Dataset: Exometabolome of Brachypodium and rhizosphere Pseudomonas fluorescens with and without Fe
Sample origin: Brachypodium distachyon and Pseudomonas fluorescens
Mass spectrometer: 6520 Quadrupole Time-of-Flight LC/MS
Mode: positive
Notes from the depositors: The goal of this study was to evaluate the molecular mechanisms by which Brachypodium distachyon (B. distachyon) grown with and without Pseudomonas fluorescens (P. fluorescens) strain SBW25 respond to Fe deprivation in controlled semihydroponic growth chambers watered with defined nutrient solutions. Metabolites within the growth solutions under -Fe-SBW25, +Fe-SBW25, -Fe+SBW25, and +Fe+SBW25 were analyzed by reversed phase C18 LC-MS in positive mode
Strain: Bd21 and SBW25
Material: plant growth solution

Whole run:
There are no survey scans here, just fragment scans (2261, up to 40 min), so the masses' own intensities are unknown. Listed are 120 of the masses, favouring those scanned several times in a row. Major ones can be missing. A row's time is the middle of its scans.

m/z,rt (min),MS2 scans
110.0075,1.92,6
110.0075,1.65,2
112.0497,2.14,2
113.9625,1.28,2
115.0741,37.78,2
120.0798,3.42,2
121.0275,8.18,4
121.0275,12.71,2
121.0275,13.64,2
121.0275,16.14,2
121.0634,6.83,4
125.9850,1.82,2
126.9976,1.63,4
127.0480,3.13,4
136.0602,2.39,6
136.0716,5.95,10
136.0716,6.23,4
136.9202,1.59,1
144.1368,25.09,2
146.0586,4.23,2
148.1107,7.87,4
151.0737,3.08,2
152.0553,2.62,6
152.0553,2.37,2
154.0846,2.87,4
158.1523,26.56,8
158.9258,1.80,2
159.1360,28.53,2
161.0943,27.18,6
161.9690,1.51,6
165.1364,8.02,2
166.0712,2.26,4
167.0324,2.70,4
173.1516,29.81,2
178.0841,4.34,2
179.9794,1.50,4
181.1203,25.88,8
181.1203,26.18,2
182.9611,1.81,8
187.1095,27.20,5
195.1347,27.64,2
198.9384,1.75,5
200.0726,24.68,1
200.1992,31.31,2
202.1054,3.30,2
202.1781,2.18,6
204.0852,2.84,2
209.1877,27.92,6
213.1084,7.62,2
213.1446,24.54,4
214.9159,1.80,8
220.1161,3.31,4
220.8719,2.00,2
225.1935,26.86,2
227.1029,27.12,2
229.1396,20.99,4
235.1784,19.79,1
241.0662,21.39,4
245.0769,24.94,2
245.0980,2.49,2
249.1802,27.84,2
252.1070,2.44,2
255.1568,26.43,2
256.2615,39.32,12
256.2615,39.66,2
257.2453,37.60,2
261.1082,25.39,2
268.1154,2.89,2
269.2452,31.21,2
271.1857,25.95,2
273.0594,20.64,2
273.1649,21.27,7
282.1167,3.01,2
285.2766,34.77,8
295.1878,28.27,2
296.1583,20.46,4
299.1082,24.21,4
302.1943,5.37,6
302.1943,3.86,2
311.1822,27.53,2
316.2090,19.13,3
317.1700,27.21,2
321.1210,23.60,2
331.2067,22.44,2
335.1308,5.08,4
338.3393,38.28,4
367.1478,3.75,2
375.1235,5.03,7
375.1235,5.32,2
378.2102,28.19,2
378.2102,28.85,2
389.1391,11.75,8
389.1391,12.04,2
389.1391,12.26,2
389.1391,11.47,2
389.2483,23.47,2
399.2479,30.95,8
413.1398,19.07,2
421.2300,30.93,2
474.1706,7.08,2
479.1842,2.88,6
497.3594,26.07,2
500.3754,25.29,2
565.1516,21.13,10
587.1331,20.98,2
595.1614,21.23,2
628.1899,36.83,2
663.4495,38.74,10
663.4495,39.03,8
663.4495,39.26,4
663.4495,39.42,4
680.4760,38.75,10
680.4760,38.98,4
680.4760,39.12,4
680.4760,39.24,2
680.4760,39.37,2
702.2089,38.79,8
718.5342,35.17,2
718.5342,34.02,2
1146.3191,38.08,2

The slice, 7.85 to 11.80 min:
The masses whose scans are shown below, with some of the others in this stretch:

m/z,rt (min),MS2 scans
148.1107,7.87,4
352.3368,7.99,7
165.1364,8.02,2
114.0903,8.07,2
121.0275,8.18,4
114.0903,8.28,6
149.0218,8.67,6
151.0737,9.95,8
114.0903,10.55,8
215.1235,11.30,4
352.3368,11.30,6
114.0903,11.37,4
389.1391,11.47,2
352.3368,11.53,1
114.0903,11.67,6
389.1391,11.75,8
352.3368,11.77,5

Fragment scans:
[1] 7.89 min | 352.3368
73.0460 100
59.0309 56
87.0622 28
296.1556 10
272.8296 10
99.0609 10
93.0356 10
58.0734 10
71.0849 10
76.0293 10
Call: By mass alone: 71.0849 C5H11+.

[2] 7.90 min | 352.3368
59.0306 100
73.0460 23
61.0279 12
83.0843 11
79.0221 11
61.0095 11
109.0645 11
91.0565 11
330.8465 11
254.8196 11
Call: By mass alone: 109.0645 C7H9O+, 83.0843 C6H11+, 61.0279 C2H5O2+.

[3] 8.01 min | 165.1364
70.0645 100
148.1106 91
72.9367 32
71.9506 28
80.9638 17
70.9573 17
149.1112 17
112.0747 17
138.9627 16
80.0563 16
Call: Losses from the precursor: NH3 to 148.1106. Ion formula probably C10H17N2+. The call may need more than this one scan. Some main peaks are unassigned, so the spectrum may be mixed.

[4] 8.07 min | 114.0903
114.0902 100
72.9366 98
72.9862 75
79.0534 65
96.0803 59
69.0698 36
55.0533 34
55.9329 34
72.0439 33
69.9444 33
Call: Losses from the precursor: H2O to 96.0803, H2O + NH3 to 79.0534, C3H6 to 72.0439, CH3NO to 69.0698. C6H12NO+; most likely C6H11NO as [M+H]+. No structure assigned.
Chance of each structure:
  Caprolactam, OC1=NCCCCC1 as [M+H]+: 18%
  2-aminohex-5-en-3-one, C=CCC(=O)C(C)N as [M+H]+: 6%
  Leucine, CC(C)CC(N)C(=O)O as [M+H-H2O]+: 5%
  something else: 71%

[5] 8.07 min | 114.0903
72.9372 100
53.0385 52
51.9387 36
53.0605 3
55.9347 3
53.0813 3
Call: Ion formula probably C6H12NO+. A better scan would help confirm this. Some main peaks are unassigned, so the spectrum may be mixed.

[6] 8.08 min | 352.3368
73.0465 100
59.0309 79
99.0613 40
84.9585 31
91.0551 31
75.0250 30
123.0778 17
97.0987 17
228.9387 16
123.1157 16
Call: By mass alone: 123.1157 C9H15+.

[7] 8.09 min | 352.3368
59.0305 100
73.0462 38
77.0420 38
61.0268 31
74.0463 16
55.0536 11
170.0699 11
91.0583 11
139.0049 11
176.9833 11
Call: By mass alone: 55.0536 C4H7+.

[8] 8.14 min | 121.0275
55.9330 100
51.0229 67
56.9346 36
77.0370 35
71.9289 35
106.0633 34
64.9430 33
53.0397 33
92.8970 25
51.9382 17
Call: Losses from the precursor: CO2 to 77.0370. Ion formula probably C7H5O2+. Some main peaks are unassigned, so the spectrum may be mixed.

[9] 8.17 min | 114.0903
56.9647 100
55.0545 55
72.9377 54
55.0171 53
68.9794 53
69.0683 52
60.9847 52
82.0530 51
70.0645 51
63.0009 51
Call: Losses from the precursor: CH3NO to 69.0683, C3H9N to 55.0171. Peaks explained: 70.0645 C4H8N+, 69.0683 C5H9+, 55.0545 C4H7+, 55.0171 C3H3O+. C6H12NO+; most likely C6H11NO as [M+H]+. No structure assigned. Some main peaks are unassigned, so the spectrum may be mixed.

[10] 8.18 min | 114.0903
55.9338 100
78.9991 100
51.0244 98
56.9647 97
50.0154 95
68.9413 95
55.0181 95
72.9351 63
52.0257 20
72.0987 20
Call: Losses from the precursor: C3H9N to 55.0181. Ion formula probably C6H12NO+. Some main peaks are unassigned, so the spectrum may be mixed.

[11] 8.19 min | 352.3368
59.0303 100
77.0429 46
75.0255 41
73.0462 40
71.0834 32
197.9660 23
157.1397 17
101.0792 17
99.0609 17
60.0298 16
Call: No confident match or formula.

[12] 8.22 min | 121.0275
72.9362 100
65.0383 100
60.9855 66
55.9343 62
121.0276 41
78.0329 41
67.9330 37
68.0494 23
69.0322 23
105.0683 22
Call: Ion formula probably C7H5O2+. Some main peaks are unassigned, so the spectrum may be mixed.

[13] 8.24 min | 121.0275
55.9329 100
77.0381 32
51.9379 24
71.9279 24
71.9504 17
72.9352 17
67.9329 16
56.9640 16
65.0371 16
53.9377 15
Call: Losses from the precursor: CO2 to 77.0381. The ion is C7H5O2+. A better scan would help confirm this. Some main peaks are unassigned, so the spectrum may be mixed.

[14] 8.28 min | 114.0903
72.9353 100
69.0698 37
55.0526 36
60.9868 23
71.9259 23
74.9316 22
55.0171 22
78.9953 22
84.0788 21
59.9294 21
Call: Losses from the precursor: CH2O to 84.0788, CH3NO to 69.0698, C3H9N to 55.0171. Fragments: 69.0698 C5H9+, 55.0171 C3H3O+. C6H12NO+; most likely C6H11NO as [M+H]+. No structure assigned. Some main peaks are unassigned, so the spectrum may be mixed.

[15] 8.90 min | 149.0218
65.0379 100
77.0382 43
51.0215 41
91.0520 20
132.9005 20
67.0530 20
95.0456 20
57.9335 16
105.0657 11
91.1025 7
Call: The ion is C8H5O3+.

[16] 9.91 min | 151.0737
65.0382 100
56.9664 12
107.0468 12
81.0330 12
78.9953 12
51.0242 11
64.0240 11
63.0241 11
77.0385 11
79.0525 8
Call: Fragment formulas: 81.0330 C5H5O+, 77.0385 C6H5+, 65.0382 C5H5+. The ion is C9H11O2+.

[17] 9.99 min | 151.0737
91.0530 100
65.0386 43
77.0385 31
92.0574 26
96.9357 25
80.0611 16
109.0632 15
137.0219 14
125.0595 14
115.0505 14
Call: Fragment formulas: 91.0530 C7H7+, 65.0386 C5H5+. C9H11O2+; most likely C9H10O2 as [M+H]+. No structure assigned.
Chance of each structure for C9H10O2 [M+H]+:
  p-Tolyl acetate, CC(=O)Oc1ccc(C)cc1: 17%
  2-Methoxy-4-vinylphenol, C=Cc1ccc(O)c(OC)c1: 5%
  2'-methoxyacetophenone, COc1ccccc1C(C)=O: 4%
  something else: 74%

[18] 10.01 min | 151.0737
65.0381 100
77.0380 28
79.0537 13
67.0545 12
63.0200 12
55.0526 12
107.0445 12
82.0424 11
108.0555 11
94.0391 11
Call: The ion is C9H11O2+.

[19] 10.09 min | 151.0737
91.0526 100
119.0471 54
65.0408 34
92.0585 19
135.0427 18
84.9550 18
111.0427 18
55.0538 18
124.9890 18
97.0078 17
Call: C9H11O2+; most likely C9H10O2 as [M+H]+. No structure assigned.
Chance of each structure for C9H10O2 [M+H]+:
  2-Methoxy-4-vinylphenol, C=Cc1ccc(O)c(OC)c1: 44%
  Methyl p-toluate, COC(=O)c1ccc(C)cc1: 6%
  something else: 50%

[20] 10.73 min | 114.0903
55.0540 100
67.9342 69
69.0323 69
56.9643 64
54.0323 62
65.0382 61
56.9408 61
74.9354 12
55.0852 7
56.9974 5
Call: Assigned product ions: 69.0323 C4H5O+, 55.0540 C4H7+, 54.0323 C3H4N+. C6H12NO+; most likely C6H11NO as [M+H]+. No structure assigned.
Chance of each structure for C6H11NO [M+H]+:
  Caprolactam, OC1=NCCCCC1: 30%
  1-methoxy-2-methylbuta-1,3-dien-1-amine, C=CC(C)=C(N)OC: 6%
  4-propyl-2,3-dihydro-1,2-oxazole, CCCC1=CONC1: 6%
  something else: 58%

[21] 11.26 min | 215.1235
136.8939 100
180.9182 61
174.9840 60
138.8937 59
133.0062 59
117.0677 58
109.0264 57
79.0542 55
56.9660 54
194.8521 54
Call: Not annotated.

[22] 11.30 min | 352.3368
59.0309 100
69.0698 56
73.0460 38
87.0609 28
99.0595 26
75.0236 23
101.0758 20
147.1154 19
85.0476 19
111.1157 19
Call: By mass alone: 147.1154 C11H15+, 111.1157 C8H15+, 69.0698 C5H9+.

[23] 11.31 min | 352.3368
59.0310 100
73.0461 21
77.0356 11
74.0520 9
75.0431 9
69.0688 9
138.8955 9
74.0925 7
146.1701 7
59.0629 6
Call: By mass alone: 75.0431 C3H7O2+, 69.0688 C5H9+.

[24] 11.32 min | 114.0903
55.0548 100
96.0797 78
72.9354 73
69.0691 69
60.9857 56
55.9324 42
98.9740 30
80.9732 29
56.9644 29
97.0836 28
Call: Losses from the precursor: H2O to 96.0797, CH3NO to 69.0691. C6H12NO+; most likely C6H11NO as [M+H]+. No structure assigned. Some main peaks are unassigned, so the spectrum may be mixed.

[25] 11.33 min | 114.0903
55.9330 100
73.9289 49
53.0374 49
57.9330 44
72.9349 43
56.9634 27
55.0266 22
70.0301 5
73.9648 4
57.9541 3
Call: The ion is C6H12NO+. A better scan would help confirm this. Some main peaks are unassigned, so the spectrum may be mixed.

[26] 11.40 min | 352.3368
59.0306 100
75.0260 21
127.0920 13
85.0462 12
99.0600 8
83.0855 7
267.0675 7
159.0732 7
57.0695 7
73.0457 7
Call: By mass alone: 83.0855 C6H11+, 57.0695 C4H9+.

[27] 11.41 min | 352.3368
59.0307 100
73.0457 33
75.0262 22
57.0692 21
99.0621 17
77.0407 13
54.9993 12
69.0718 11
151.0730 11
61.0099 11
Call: By mass alone: 57.0692 C4H9+.

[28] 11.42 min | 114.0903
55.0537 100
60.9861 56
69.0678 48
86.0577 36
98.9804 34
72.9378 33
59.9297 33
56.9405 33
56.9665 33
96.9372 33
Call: The ion is C6H12NO+. Some main peaks are unassigned, so the spectrum may be mixed.

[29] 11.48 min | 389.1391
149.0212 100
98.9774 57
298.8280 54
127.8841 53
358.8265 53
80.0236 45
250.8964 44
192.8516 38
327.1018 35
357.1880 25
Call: Ion formula probably C15H26NaO10+. A better scan would help confirm this. Some main peaks are unassigned, so the spectrum may be mixed.

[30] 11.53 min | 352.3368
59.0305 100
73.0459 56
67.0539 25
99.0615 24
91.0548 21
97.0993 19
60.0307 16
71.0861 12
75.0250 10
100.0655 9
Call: By mass alone: 97.0993 C7H13+, 67.0539 C5H7+.

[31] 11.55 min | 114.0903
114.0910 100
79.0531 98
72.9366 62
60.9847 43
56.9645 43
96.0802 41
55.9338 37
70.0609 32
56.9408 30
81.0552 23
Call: Losses from the precursor: H2O to 96.0802, H2O + NH3 to 79.0531. C6H12NO+; most likely C6H11NO as [M+H]+. No structure assigned. Some main peaks are unassigned, so the spectrum may be mixed.

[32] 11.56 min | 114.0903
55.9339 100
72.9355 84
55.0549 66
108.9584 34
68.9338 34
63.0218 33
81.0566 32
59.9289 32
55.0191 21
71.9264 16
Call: Ion formula probably C6H12NO+. A better scan would help confirm this. Some main peaks are unassigned, so the spectrum may be mixed.

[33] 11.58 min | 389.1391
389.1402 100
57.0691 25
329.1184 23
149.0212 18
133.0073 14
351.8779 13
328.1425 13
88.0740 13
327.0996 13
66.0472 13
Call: Losses from the precursor: C2H4O2 to 329.1184. Ion formula probably C15H26NaO10+. A better scan would help confirm this.

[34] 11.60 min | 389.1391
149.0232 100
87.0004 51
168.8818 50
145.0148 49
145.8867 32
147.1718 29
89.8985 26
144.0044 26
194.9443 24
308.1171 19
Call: Ion formula probably C15H26NaO10+. A better scan would help confirm this. Some main peaks are unassigned, so the spectrum may be mixed.

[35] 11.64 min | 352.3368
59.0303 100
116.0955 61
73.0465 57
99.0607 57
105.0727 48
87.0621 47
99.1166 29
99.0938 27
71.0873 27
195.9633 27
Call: By mass alone: 99.1166 C7H15+.

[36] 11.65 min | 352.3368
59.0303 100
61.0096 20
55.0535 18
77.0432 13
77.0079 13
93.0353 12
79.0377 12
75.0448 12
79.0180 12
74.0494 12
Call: By mass alone: 79.0377 C2H7O3+, 79.0180 C5H3O+, 55.0535 C4H7+.

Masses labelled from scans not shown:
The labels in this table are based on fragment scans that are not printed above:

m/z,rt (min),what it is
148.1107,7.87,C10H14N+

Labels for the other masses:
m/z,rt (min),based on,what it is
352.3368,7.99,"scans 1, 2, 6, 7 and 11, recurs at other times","not assigned (perhaps background, or a peak's tail)"
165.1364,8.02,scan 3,tentatively C10H17N2+ (the spectrum may be mixed)
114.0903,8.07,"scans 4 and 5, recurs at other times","probably C6H11NO [M+H]+ (perhaps background, or a peak's tail)"
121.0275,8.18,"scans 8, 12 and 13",tentatively C7H5O2+ (the spectrum may be mixed)
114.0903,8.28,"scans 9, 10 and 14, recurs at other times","probably C6H11NO [M+H]+ (the spectrum may be mixed) (perhaps background, or a peak's tail)"
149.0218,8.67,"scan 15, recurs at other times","C8H5O3+ (perhaps background, or a peak's tail)"
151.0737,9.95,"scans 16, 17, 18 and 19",probably C9H10O2 [M+H]+
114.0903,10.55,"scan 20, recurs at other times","probably C6H11NO [M+H]+ (perhaps background, or a peak's tail)"
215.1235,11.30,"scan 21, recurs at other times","not assigned (perhaps background, or a peak's tail)"
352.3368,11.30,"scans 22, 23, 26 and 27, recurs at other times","not assigned (perhaps background, or a peak's tail)"
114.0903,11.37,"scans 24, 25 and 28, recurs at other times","probably C6H11NO [M+H]+ (the spectrum may be mixed) (perhaps background, or a peak's tail)"
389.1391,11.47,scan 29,tentatively C15H26NaO10+ (the spectrum may be mixed)
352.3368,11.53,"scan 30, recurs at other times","not assigned (perhaps background, or a peak's tail)"
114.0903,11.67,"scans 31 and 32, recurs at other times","probably C6H11NO [M+H]+ (the spectrum may be mixed) (perhaps background, or a peak's tail)"
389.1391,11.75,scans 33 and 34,tentatively C15H26NaO10+
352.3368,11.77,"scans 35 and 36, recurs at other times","not assigned (perhaps background, or a peak's tail)"